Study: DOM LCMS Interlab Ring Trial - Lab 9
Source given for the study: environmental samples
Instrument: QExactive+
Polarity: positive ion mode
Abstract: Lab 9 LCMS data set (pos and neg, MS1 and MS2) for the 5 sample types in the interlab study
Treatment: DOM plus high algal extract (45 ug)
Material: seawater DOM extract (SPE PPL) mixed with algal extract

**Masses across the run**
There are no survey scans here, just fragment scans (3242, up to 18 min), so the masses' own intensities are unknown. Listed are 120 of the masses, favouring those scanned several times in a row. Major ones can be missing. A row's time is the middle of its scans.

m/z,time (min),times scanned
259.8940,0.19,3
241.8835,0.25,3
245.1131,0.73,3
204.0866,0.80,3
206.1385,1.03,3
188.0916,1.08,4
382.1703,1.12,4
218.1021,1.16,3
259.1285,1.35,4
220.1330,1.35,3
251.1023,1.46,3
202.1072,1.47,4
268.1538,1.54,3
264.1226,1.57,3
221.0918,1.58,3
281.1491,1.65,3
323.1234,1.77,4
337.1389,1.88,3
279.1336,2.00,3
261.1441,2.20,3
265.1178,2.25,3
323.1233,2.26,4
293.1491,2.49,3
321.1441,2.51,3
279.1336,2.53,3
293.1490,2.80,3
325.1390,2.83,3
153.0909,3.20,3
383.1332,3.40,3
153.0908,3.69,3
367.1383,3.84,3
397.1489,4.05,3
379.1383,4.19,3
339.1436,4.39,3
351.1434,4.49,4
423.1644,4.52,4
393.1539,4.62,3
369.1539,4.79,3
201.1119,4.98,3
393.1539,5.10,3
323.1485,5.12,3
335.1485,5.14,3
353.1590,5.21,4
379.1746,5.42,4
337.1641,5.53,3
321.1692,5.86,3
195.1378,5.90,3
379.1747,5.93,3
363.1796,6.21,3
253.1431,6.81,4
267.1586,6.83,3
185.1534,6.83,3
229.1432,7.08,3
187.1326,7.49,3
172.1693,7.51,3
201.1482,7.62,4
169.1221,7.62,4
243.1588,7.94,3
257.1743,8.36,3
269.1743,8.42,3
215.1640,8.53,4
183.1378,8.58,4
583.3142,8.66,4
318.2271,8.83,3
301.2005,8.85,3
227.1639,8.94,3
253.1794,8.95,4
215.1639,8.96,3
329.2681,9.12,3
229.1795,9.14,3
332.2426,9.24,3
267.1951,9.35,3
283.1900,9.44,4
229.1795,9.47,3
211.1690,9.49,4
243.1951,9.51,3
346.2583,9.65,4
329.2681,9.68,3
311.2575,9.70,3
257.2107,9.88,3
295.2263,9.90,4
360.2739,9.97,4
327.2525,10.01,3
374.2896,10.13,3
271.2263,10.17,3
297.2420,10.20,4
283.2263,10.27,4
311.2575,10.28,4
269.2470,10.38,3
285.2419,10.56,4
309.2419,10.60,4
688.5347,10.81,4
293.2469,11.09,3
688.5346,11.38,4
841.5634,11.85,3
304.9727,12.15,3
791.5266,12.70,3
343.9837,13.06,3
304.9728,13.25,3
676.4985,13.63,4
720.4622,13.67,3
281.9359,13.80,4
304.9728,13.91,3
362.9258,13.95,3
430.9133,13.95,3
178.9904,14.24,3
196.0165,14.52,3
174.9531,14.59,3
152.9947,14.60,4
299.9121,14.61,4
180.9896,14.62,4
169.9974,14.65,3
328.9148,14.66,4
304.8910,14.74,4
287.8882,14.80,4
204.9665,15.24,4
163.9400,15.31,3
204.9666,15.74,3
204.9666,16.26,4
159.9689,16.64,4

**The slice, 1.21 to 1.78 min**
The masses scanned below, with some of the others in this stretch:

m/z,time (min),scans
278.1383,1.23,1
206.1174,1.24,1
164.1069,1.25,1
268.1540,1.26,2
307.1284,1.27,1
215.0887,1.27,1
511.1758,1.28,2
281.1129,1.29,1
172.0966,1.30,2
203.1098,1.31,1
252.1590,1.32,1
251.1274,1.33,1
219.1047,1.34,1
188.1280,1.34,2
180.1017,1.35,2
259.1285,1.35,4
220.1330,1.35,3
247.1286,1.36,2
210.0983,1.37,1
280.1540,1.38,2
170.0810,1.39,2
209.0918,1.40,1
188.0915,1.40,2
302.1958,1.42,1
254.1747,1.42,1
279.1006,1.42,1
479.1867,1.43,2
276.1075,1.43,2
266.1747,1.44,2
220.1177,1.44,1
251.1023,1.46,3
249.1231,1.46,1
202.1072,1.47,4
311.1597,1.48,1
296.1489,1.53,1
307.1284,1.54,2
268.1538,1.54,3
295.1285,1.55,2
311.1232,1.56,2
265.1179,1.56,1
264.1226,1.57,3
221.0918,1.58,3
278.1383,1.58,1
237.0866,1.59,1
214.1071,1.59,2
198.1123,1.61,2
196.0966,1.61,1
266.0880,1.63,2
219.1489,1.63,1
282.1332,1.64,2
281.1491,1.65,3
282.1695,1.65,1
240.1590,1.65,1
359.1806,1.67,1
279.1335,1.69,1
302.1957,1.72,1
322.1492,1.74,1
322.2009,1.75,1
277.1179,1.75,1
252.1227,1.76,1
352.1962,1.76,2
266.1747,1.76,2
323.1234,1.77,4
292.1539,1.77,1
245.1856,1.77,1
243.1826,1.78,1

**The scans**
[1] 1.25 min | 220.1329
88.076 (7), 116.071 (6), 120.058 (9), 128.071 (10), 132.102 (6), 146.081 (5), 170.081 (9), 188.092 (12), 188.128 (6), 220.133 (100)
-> Ion C13H18NO2+, likely [M+H]+ of C13H17NO2; structure open.
Fragment ions:
m/z 88.076 C4H10NO+
m/z 116.071 C5H10NO2+
m/z 120.058 C8H8O+•
m/z 128.071 C6H10NO2+ loss of C7H8
m/z 132.102 C6H14NO2+ loss of C7H4
m/z 220.133 C13H18NO2+ (precursor)

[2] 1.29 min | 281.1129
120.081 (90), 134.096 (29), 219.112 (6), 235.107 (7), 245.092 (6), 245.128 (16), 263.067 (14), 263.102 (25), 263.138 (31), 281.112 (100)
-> Ion C13H17N2O5+, likely [M+H]+ of C13H16N2O5; structure open.
Fragment ions:
m/z 120.081 C8H10N+
m/z 134.096 C9H12N+
m/z 235.107 C12H15N2O3+ loss of CH2O2
m/z 281.112 C13H17N2O5+ (precursor)

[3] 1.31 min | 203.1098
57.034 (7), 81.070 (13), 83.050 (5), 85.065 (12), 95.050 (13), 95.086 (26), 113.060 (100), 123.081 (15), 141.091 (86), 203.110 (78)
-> Ion C10H19O2S+, likely [M]+ of C10H19O2S; structure open.
Fragment ions:
m/z 57.034 C3H5O+
m/z 81.070 C6H9+
m/z 83.050 C5H7O+
m/z 85.065 C5H9O+
m/z 95.050 C6H7O+
m/z 95.086 C7H11+
m/z 113.060 C6H9O2+ loss of C4H10S
m/z 123.081 C8H11O+
m/z 141.091 C8H13O2+ loss of C2H6S
m/z 203.110 C10H19O2S+ (precursor)

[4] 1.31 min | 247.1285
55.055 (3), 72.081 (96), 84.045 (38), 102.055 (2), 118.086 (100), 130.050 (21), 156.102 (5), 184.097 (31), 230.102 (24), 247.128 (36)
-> Likely gamma-glutamylvaline, CC(C)C(NC(=O)CCC(N)C(=O)O)C(=O)O (C10H18N2O5, [M+H]+). Class: Carboxylic acids and derivatives.
Structure candidates for C10H18N2O5 [M+H]+, most likely first:
0.71 gamma-glutamylvaline, CC(C)C(NC(=O)CCC(N)C(=O)O)C(=O)O
0.04 2-amino-5-[[(1S)-1-carboxybutyl]amino]-5-oxopentanoic acid, CCCC(NC(=O)CCC(N)C(=O)O)C(=O)O
0.25 not listed
Fragment ions:
m/z 72.081 C4H10N+ valine immonium
m/z 84.045 C4H6NO+
m/z 118.086 C5H12NO2+ (piece *NC(C(=O)O)C(C)C)
m/z 130.050 C5H8NO3+ (piece *C(=O)CCC(N)C(=O)O)
m/z 156.102 C8H14NO2+ loss of C2H5NO3
m/z 184.097 C9H14NO3+ loss of CH5NO2
m/z 230.102 C10H16NO5+ loss of NH3
m/z 247.128 C10H19N2O5+ (precursor)

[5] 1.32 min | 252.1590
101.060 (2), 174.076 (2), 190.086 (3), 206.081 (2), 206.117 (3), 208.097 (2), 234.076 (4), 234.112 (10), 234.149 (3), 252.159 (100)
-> Tentative composition C14H22NO3+.

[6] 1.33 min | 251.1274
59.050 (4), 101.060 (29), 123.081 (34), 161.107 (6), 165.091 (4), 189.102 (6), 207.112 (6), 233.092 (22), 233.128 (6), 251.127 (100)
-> Ion C14H19O4+, likely [M+H]+ of C14H18O4; structure open.
Fragment ions:
m/z 59.050 C3H7O+
m/z 101.060 C5H9O2+
m/z 123.081 C8H11O+
m/z 165.091 C10H13O2+ loss of C4H6O2
m/z 251.127 C14H19O4+ (precursor)

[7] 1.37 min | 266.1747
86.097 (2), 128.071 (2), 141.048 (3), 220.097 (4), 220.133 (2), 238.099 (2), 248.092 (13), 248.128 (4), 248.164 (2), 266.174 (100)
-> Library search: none. No confident formula. Losses from the precursor: H2O to 248.164, C2H6O to 220.133. Low-mass fragments fit 128.071 C6H10NO2+, 86.097 C5H12N+.

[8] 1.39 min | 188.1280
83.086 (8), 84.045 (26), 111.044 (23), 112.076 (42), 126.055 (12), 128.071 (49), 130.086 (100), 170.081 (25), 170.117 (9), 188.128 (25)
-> Composition C9H18NO3+; not identified further.
Fragment ions:
m/z 83.086 C6H11+
m/z 84.045 C4H6NO+
m/z 111.044 C6H7O2+
m/z 112.076 C6H10NO+ loss of C3H8O2
m/z 126.055 C6H8NO2+
m/z 128.071 C6H10NO2+ loss of C3H8O
m/z 130.086 C6H12NO2+ loss of C3H6O
m/z 170.117 C9H16NO2+ loss of H2O
m/z 188.128 C9H18NO3+ (precursor)

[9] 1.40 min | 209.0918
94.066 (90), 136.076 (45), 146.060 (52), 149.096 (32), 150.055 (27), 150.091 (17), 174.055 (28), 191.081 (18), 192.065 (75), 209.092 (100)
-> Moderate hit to Kynurenine, c1cccc(N)c1C(=O)CC(N)C(=O)O; C10H12N2O3 as [M+H]+. The formula is firmer than the structure. Class: Organic oxygen compounds > Organooxygen compounds.
Fragment ions:
m/z 94.066 C6H8N+
m/z 136.076 C8H10NO+ loss of C2H3NO2
m/z 146.060 C9H8NO+ loss of CH5NO2
m/z 150.055 C8H8NO2+ loss of C2H5NO
m/z 174.055 C10H8NO2+ loss of H2O + NH3
m/z 192.065 C10H10NO3+ loss of NH3
m/z 209.092 C10H13N2O3+ (precursor)

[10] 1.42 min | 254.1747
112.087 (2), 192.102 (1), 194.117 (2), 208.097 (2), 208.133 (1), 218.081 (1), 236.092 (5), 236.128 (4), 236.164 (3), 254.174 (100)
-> Composition C14H24NO3+; not identified further.

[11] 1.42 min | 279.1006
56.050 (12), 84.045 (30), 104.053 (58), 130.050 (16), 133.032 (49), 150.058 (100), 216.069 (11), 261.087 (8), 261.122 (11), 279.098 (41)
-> C10H18N2O5S, seen as [M+H]+. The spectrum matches gamma-Glutamylmethionine, CSCCC(N=C(O)CCC(N)C(=O)O)C(=O)O (MSI level 2). Class: Carboxylic acids and derivatives.
Fragment ions:
m/z 56.050 C3H6N+
m/z 84.045 C4H6NO+
m/z 104.053 C4H10NS+
m/z 130.050 C5H8NO3+
m/z 133.032 C5H9O2S+ (piece *C(CCSC)C(=O)O)
m/z 150.058 C5H12NO2S+
m/z 216.069 C9H14NO3S+ loss of CH5NO2

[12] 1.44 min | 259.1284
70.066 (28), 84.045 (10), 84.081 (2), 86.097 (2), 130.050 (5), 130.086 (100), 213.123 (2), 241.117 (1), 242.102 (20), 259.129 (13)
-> Ion C11H19N2O5+, likely [M+H]+ of C11H18N2O5; structure open. Class: Carboxylic acids and derivatives.
Structure candidates for C11H18N2O5 [M+H]+, most likely first:
0.14 COC(=O)C1CCCN1C(=O)CCC(N)C(=O)O (in silico)
0.86 not listed
Fragment ions:
m/z 70.066 C4H8N+
m/z 84.045 C4H6NO+
m/z 130.050 C5H8NO3+
m/z 130.086 C6H12NO2+
m/z 242.102 C11H16NO5+ loss of NH3
m/z 259.129 C11H19N2O5+ (precursor)

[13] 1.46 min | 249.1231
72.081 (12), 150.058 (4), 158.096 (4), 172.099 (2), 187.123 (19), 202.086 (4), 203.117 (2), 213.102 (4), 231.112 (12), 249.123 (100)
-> Composition C13H17N2O3+; not identified further.
Fragment ions:
m/z 72.081 C4H10N+
m/z 158.096 C11H12N+ loss of C2H5NO3
m/z 172.099 C11H12N2+•
m/z 187.123 C12H15N2+ loss of CH2O3
m/z 202.086 C12H12NO2+ loss of CH5NO
m/z 203.117 C12H15N2O+ loss of CH2O2
m/z 213.102 C13H13N2O+ loss of 2 H2O
m/z 231.112 C13H15N2O2+ loss of H2O
m/z 249.123 C13H17N2O3+ (precursor)

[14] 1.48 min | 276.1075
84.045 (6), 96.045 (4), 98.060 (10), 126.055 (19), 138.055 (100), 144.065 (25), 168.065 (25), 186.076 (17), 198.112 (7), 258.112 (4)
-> Likely N-Acetylmuramic Acid, CC(=O)NC1C(O)OC(CO)C(O)C1OC(C)C(=O)O (C11H19NO8, [M+H-H2O]+). Class: Organooxygen compounds.
Structure candidates, most likely first:
0.76 N-Acetylmuramic Acid, CC(=O)NC1C(O)OC(CO)C(O)C1OC(C)C(=O)O as [M+H-H2O]+
0.13 CC(O)=NC1C2OCC(O2)C(O)C1OC(C)C(=O)O as [M+H]+
0.11 not listed
Fragment ions:
m/z 84.045 C4H6NO+
m/z 98.060 C5H8NO+
m/z 126.055 C6H8NO2+
m/z 138.055 C7H8NO2+
m/z 144.065 C6H10NO3+
m/z 168.065 C8H10NO3+
m/z 186.076 C8H12NO4+ loss of C3H6O3
m/z 198.112 C10H16NO3+ loss of CH2O4

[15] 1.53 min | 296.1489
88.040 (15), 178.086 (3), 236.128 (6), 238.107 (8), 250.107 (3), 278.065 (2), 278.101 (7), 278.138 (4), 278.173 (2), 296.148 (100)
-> Composition C15H22NO5+; not identified further.
Fragment ions:
m/z 88.040 C3H6NO2+
m/z 178.086 C10H12NO2+
m/z 236.128 C13H18NO3+ loss of C2H4O2
m/z 238.107 C12H16NO4+ loss of C3H6O
m/z 296.148 C15H22NO5+ (precursor)

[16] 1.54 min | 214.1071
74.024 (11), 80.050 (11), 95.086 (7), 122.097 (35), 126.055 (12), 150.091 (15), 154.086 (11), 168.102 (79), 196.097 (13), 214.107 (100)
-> Putatively kainic acid (C10H15NO4, [M+H]+): C=C(C)C1CNC(C(=O)O)C1CC(=O)O. (Organic acids and derivatives / Carboxylic acids and derivatives).
Fragment ions:
m/z 74.024 C2H4NO2+
m/z 80.050 C5H6N+
m/z 95.086 C7H11+
m/z 122.097 C8H12N+ loss of C2H4O4
m/z 126.055 C6H8NO2+ loss of C4H8O2
m/z 150.091 C9H12NO+ loss of CH2O2 + H2O
m/z 154.086 C8H12NO2+ (piece *C1C(C(=C)C)CNC1C(=O)O)
m/z 168.102 C9H14NO2+ loss of CH2O2
m/z 196.097 C10H14NO3+ loss of H2O
m/z 214.107 C10H16NO4+ (precursor)

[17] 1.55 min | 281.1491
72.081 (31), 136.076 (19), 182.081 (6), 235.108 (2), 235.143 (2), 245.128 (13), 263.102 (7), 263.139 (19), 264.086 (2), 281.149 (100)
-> [M+H]+ of C14H20N2O4; a weak lead is Val-Tyr, CC(C)C(N)C(=O)NC(Cc1ccc(O)cc1)C(=O)O or something close to it. Class: Carboxylic acids and derivatives.
Fragment ions:
m/z 72.081 C4H10N+
m/z 136.076 C8H10NO+
m/z 182.081 C9H12NO3+ loss of C5H9NO
m/z 235.108 C12H15N2O3+ loss of C2H6O
m/z 245.128 C14H17N2O2+ loss of 2 H2O
m/z 263.139 C14H19N2O3+ loss of H2O
m/z 281.149 C14H21N2O4+ (precursor)

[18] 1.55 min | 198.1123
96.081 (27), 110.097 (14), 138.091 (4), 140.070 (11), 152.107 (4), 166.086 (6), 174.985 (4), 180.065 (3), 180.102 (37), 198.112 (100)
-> Ion C10H16NO3+, likely [M+H]+ of C10H15NO3; structure open.
Fragment ions:
m/z 96.081 C6H10N+
m/z 110.097 C7H12N+ loss of C3H4O3
m/z 138.091 C8H12NO+ loss of C2H4O2
m/z 140.070 C7H10NO2+ loss of C3H6O
m/z 152.107 C9H14NO+ loss of CH2O2
m/z 166.086 C9H12NO2+ loss of CH4O
m/z 180.102 C10H14NO2+ loss of H2O
m/z 198.112 C10H16NO3+ (precursor)

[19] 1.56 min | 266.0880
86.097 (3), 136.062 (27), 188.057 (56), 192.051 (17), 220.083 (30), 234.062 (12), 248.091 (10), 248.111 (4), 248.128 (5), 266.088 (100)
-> Ion C10H12N5O4+, likely [M+H]+ of C10H11N5O4; structure open. Class: Carboxylic acids and derivatives.
Structure candidates for C10H11N5O4 [M+H]+, most likely first:
0.10 COC(=O)CC(Nc1ncnc2nc[nH]c12)C(=O)O (in silico)
0.04 2-(7H-purin-6-ylamino)pentanedioic acid, O=C(O)CCC(Nc1ncnc2nc[nH]c12)C(=O)O
0.86 not listed
Fragment ions:
m/z 188.057 C8H6N5O+ loss of C2H6O3
m/z 192.051 C7H6N5O2+ loss of C3H6O2
m/z 220.083 C9H10N5O2+ loss of CH2O2
m/z 234.062 C9H8N5O3+ loss of CH4O
m/z 266.088 C10H12N5O4+ (precursor)

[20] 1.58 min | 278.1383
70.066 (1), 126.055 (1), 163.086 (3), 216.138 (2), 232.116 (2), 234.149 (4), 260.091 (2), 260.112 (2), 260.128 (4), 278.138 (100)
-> Composition C15H20NO4+; not identified further.
Fragment ions:
m/z 70.066 C4H8N+
m/z 126.055 C6H8NO2+
m/z 216.138 C14H18NO+ loss of CH2O3
m/z 234.149 C14H20NO2+ loss of CO2
m/z 260.128 C15H18NO3+ loss of H2O
m/z 278.138 C15H20NO4+ (precursor)

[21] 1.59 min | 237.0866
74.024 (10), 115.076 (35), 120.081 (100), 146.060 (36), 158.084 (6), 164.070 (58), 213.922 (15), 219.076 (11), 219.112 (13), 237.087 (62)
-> Ion C11H13N2O4+, likely [M+H]+ of C11H12N2O4; structure open.
Fragment ions:
m/z 74.024 C2H4NO2+
m/z 120.081 C8H10N+
m/z 146.060 C9H8NO+ loss of C2H5NO3
m/z 164.070 C9H10NO2+ loss of C2H3NO2
m/z 219.076 C11H11N2O3+ loss of H2O
m/z 237.087 C11H13N2O4+ (precursor)

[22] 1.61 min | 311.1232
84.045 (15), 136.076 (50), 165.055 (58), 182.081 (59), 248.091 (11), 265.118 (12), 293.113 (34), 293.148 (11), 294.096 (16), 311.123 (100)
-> C14H18N2O6, [M+H]+: Glutamyltyrosine or an isomer (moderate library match). NC(CCC(=O)NC(Cc1ccc(O)cc1)C(=O)O)C(=O)O. Compound class: Organic acids and derivatives > Carboxylic acids and derivatives.
Fragment ions:
m/z 84.045 C4H6NO+
m/z 136.076 C8H10NO+
m/z 165.055 C9H9O3+
m/z 182.081 C9H12NO3+
m/z 248.091 C13H14NO4+ loss of CH5NO2
m/z 311.123 C14H19N2O6+ (precursor)

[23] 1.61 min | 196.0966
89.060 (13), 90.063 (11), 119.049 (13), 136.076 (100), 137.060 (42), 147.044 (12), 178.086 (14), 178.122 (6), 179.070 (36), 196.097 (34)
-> [M+H]+ of C10H13NO3; best candidate, uncertain: Tyrosine methyl ester, COC(=O)C(N)Cc1ccc(O)cc1. Class: Carboxylic acids and derivatives.
Structure candidates for C10H13NO3 [M+H]+, most likely first:
0.56 Tyrosine methyl ester, COC(=O)C(N)Cc1ccc(O)cc1
0.03 methyl 2-amino-3-(2-hydroxyphenyl)propanoate, COC(=O)C(N)Cc1ccccc1O
0.41 not listed
Fragment ions:
m/z 89.060 C4H9O2+
m/z 119.049 C8H7O+ loss of C2H7NO2
m/z 136.076 C8H10NO+ loss of C2H4O2
m/z 137.060 C8H9O2+ loss of C2H5NO
m/z 147.044 C9H7O2+
m/z 178.086 C10H12NO2+ loss of H2O
m/z 179.070 C10H11O3+ loss of NH3
m/z 196.097 C10H14NO3+ (precursor)

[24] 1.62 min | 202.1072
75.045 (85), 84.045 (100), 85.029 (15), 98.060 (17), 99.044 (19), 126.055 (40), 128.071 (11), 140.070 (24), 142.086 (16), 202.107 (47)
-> Composition C9H16NO4+; not identified further.
Fragment ions:
m/z 75.045 C3H7O2+
m/z 84.045 C4H6NO+
m/z 85.029 C4H5O2+
m/z 98.060 C5H8NO+
m/z 99.044 C5H7O2+
m/z 126.055 C6H8NO2+ loss of C3H8O2
m/z 128.071 C6H10NO2+ loss of C3H6O2
m/z 140.070 C7H10NO2+ loss of C2H6O2
m/z 142.086 C7H12NO2+ loss of C2H4O2
m/z 202.107 C9H16NO4+ (precursor)

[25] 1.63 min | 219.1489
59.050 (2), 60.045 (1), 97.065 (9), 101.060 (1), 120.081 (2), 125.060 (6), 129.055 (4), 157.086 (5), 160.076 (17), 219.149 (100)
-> Ion C13H19N2O+, likely [M+H]+ of C13H18N2O; structure open.
Fragment ions:
m/z 59.050 C3H7O+
m/z 60.045 C2H6NO+
m/z 97.065 C6H9O+
m/z 120.081 C8H10N+ loss of C5H9NO
m/z 160.076 C10H10NO+ loss of C3H9N
m/z 219.149 C13H19N2O+ (precursor)

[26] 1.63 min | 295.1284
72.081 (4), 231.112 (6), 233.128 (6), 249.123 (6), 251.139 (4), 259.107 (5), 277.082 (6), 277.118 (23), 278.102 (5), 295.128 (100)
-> Composition C14H19N2O5+; not identified further.
Fragment ions:
m/z 72.081 C4H10N+
m/z 233.128 C13H17N2O2+ loss of CH2O3
m/z 251.139 C13H19N2O3+ loss of CO2
m/z 259.107 C14H15N2O3+ loss of 2 H2O
m/z 277.118 C14H17N2O4+ loss of H2O
m/z 295.128 C14H19N2O5+ (precursor)

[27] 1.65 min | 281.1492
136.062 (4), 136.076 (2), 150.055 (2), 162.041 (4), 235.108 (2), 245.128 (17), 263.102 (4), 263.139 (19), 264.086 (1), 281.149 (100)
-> Composition C14H21N2O4+; not identified further. This scan alone may not settle the call.

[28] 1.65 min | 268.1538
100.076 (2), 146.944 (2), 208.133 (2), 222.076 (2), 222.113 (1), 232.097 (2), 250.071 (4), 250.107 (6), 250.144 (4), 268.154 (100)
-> Ion C14H22NO4+, likely [M+H]+ of C14H21NO4; structure open. This scan alone may not settle the call.
Fragment ions:
m/z 100.076 C5H10NO+
m/z 208.133 C12H18NO2+ loss of C2H4O2
m/z 222.113 C12H16NO3+ loss of C2H6O
m/z 250.144 C14H20NO3+ loss of H2O
m/z 268.154 C14H22NO4+ (precursor)

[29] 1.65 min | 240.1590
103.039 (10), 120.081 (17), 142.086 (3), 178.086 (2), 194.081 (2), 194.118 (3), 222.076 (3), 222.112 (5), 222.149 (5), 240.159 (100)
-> Composition C13H22NO3+; not identified further.
Fragment ions:
m/z 103.039 C4H7O3+
m/z 120.081 C8H10N+
m/z 142.086 C7H12NO2+ loss of C6H10O
m/z 178.086 C10H12NO2+
m/z 194.118 C11H16NO2+ loss of C2H6O
m/z 222.149 C13H20NO2+ loss of H2O
m/z 240.159 C13H22NO3+ (precursor)

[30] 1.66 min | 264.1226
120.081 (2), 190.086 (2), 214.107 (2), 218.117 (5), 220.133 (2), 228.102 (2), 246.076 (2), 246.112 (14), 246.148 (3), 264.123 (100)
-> Elutes with scan 17, and the two masses fit one molecule, C14H20N2O4, as [M+H]+ there and [M+H-NH3]+ here. The ion is then C14H18NO4+.
Fragment ions:
m/z 120.081 C8H10N+
m/z 190.086 C11H12NO2+ loss of C3H6O2
m/z 214.107 C10H16NO4+ loss of C4H2
m/z 218.117 C13H16NO2+ loss of CH2O2
m/z 220.133 C13H18NO2+ loss of CO2
m/z 228.102 C14H14NO2+ loss of 2 H2O
m/z 246.112 C14H16NO3+ loss of H2O
m/z 264.123 C14H18NO4+ (precursor)

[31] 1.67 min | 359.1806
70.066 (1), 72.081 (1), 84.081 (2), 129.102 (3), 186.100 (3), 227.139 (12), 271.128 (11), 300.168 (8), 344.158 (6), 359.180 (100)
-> Ion C16H27N2O7+, likely [M+H]+ of C16H26N2O7; structure open.

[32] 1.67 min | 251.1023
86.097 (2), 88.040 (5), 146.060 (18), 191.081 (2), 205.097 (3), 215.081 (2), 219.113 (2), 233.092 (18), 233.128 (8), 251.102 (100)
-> Composition C12H15N2O4+; not identified further.

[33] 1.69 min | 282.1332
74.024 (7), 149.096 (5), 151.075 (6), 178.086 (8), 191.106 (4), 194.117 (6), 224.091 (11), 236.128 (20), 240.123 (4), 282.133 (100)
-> Ion C14H20NO5+, likely [M+H]+ of C14H19NO5; structure open. Class: Carboxylic acids and derivatives.
Structure candidates for C14H19NO5 [M+H]+, most likely first:
0.22 CC(=O)C=CC=C(C)C1CNC(C(=O)O)C1CC(=O)O (in silico)
0.78 not listed
Fragment ions:
m/z 74.024 C2H4NO2+
m/z 149.096 C10H13O+
m/z 151.075 C9H11O2+
m/z 178.086 C10H12NO2+
m/z 191.106 C12H15O2+ loss of C2H5NO3
m/z 194.117 C11H16NO2+ loss of C3H4O3
m/z 224.091 C11H14NO4+ loss of C3H6O
m/z 236.128 C13H18NO3+ loss of CH2O2
m/z 240.123 C12H18NO4+ loss of C2H2O
m/z 282.133 C14H20NO5+ (precursor)

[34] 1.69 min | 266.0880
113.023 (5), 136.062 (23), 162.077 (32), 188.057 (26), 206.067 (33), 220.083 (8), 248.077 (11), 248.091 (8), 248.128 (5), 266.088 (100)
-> Ion C10H12N5O4+, likely [M+H]+ of C10H11N5O4; structure open. Class: Carboxylic acids and derivatives.
Fragment ions:
m/z 113.023 C5H5O3+
m/z 188.057 C8H6N5O+ loss of C2H6O3
m/z 206.067 C8H8N5O2+ loss of C2H4O2
m/z 220.083 C9H10N5O2+ loss of CH2O2
m/z 248.077 C10H10N5O3+ loss of H2O
m/z 266.088 C10H12N5O4+ (precursor)

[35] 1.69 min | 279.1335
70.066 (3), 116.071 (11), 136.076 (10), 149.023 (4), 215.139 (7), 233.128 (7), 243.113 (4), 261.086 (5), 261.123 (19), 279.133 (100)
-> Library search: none. No confident formula. Losses from the precursor: H2O to 261.123, 2 H2O to 243.113, CH2O2 to 233.128. Low-mass fragments fit 149.023 C8H5O3+, 136.076 C8H10NO+, 116.071 C5H10NO2+. Possible markers: 149.023 (phthalate), 136.076 (tyrosine immonium).

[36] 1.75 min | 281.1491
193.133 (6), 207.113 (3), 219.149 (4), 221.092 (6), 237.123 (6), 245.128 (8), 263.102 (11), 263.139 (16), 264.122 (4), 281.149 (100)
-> Composition C14H21N2O4+; not identified further.
Fragment ions:
m/z 193.133 C11H17N2O+ loss of C3H4O3
m/z 207.113 C11H15N2O2+ loss of C3H6O2
m/z 219.149 C13H19N2O+ loss of CH2O3
m/z 221.092 C11H13N2O3+ loss of C3H8O
m/z 237.123 C12H17N2O3+ loss of C2H4O
m/z 245.128 C14H17N2O2+ loss of 2 H2O
m/z 281.149 C14H21N2O4+ (precursor)

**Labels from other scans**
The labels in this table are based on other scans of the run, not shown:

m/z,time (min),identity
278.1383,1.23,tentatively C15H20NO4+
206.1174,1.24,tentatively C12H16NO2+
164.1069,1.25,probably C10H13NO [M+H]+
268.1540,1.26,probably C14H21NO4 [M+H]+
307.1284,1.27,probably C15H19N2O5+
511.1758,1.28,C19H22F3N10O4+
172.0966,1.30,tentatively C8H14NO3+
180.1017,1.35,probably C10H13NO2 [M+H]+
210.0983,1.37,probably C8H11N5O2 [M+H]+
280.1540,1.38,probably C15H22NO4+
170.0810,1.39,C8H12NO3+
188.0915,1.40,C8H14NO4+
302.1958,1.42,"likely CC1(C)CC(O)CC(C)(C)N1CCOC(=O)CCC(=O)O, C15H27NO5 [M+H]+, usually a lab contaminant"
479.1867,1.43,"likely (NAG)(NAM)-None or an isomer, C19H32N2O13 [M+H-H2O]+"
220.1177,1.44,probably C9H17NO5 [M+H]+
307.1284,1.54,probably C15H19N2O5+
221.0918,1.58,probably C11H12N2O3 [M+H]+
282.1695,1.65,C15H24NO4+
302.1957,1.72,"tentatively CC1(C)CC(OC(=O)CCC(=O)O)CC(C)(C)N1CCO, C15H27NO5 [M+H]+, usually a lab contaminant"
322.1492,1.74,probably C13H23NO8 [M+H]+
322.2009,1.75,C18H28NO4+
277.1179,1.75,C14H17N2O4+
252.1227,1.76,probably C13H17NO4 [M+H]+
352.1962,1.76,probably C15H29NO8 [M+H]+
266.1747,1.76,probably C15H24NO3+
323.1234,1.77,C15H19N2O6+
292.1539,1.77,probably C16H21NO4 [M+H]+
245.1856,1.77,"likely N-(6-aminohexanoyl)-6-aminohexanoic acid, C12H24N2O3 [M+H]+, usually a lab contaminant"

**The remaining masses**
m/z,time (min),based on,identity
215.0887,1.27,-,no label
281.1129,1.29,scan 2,probably C13H16N2O5 [M+H]+
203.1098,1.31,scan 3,probably C10H19O2S [M]+
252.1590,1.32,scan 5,tentatively C14H22NO3+
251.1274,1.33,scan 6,probably C14H18O4 [M+H]+
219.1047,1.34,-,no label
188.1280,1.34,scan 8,C9H18NO3+
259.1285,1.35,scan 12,probably C11H18N2O5 [M+H]+
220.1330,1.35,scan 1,probably C13H17NO2 [M+H]+
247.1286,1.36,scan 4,"likely gamma-glutamylvaline, C10H18N2O5 [M+H]+"
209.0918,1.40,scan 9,"tentatively Kynurenine or an isomer, C10H12N2O3 [M+H]+"
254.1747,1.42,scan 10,probably C14H24NO3+
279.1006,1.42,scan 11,"putatively gamma-Glutamylmethionine, C10H18N2O5S [M+H]+"
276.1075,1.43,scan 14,"likely N-Acetylmuramic Acid, C11H19NO8 [M+H-H2O]+"
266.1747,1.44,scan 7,no label
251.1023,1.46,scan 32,probably C12H15N2O4+
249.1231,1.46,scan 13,C13H17N2O3+
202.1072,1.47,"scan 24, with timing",probably [M+H-H2O]+ of the molecule that gives 220.1177 (C9H17NO5)
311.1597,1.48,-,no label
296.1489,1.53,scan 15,C15H22NO5+
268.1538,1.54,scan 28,probably C14H21NO4 [M+H]+
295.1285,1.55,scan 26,C14H19N2O5+
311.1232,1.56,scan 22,"tentatively Glutamyltyrosine or an isomer, C14H18N2O6 [M+H]+"
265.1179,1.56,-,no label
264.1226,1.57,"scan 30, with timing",probably [M+H-NH3]+ of the molecule that gives 281.1491 (tentatively Val-Tyr or an isomer)
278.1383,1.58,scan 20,C15H20NO4+
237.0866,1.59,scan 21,probably C11H12N2O4 [M+H]+
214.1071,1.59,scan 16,"putatively kainic acid, C10H15NO4 [M+H]+"
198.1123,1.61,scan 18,probably C10H15NO3 [M+H]+
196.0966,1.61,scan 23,"tentatively Tyrosine methyl ester, C10H13NO3 [M+H]+"
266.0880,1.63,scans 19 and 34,probably C10H11N5O4 [M+H]+
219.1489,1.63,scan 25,probably C13H18N2O [M+H]+
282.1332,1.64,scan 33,probably C14H19NO5 [M+H]+
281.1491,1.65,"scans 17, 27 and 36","tentatively Val-Tyr or an isomer, C14H20N2O4 [M+H]+"
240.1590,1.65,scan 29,C13H22NO3+
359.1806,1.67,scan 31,probably C16H26N2O7 [M+H]+
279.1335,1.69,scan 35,no label
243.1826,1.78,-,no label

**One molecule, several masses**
- At 1.44 min, 2 masses probably come from one molecule, C9H17NO5: 220.1177 [M+H]+ and 202.1072 [M+H-H2O]+.
- At 1.65 min, 2 masses probably come from one molecule, tentatively Val-Tyr or an isomer (C14H20N2O4): 281.1491 [M+H]+ and 264.1226 [M+H-NH3]+.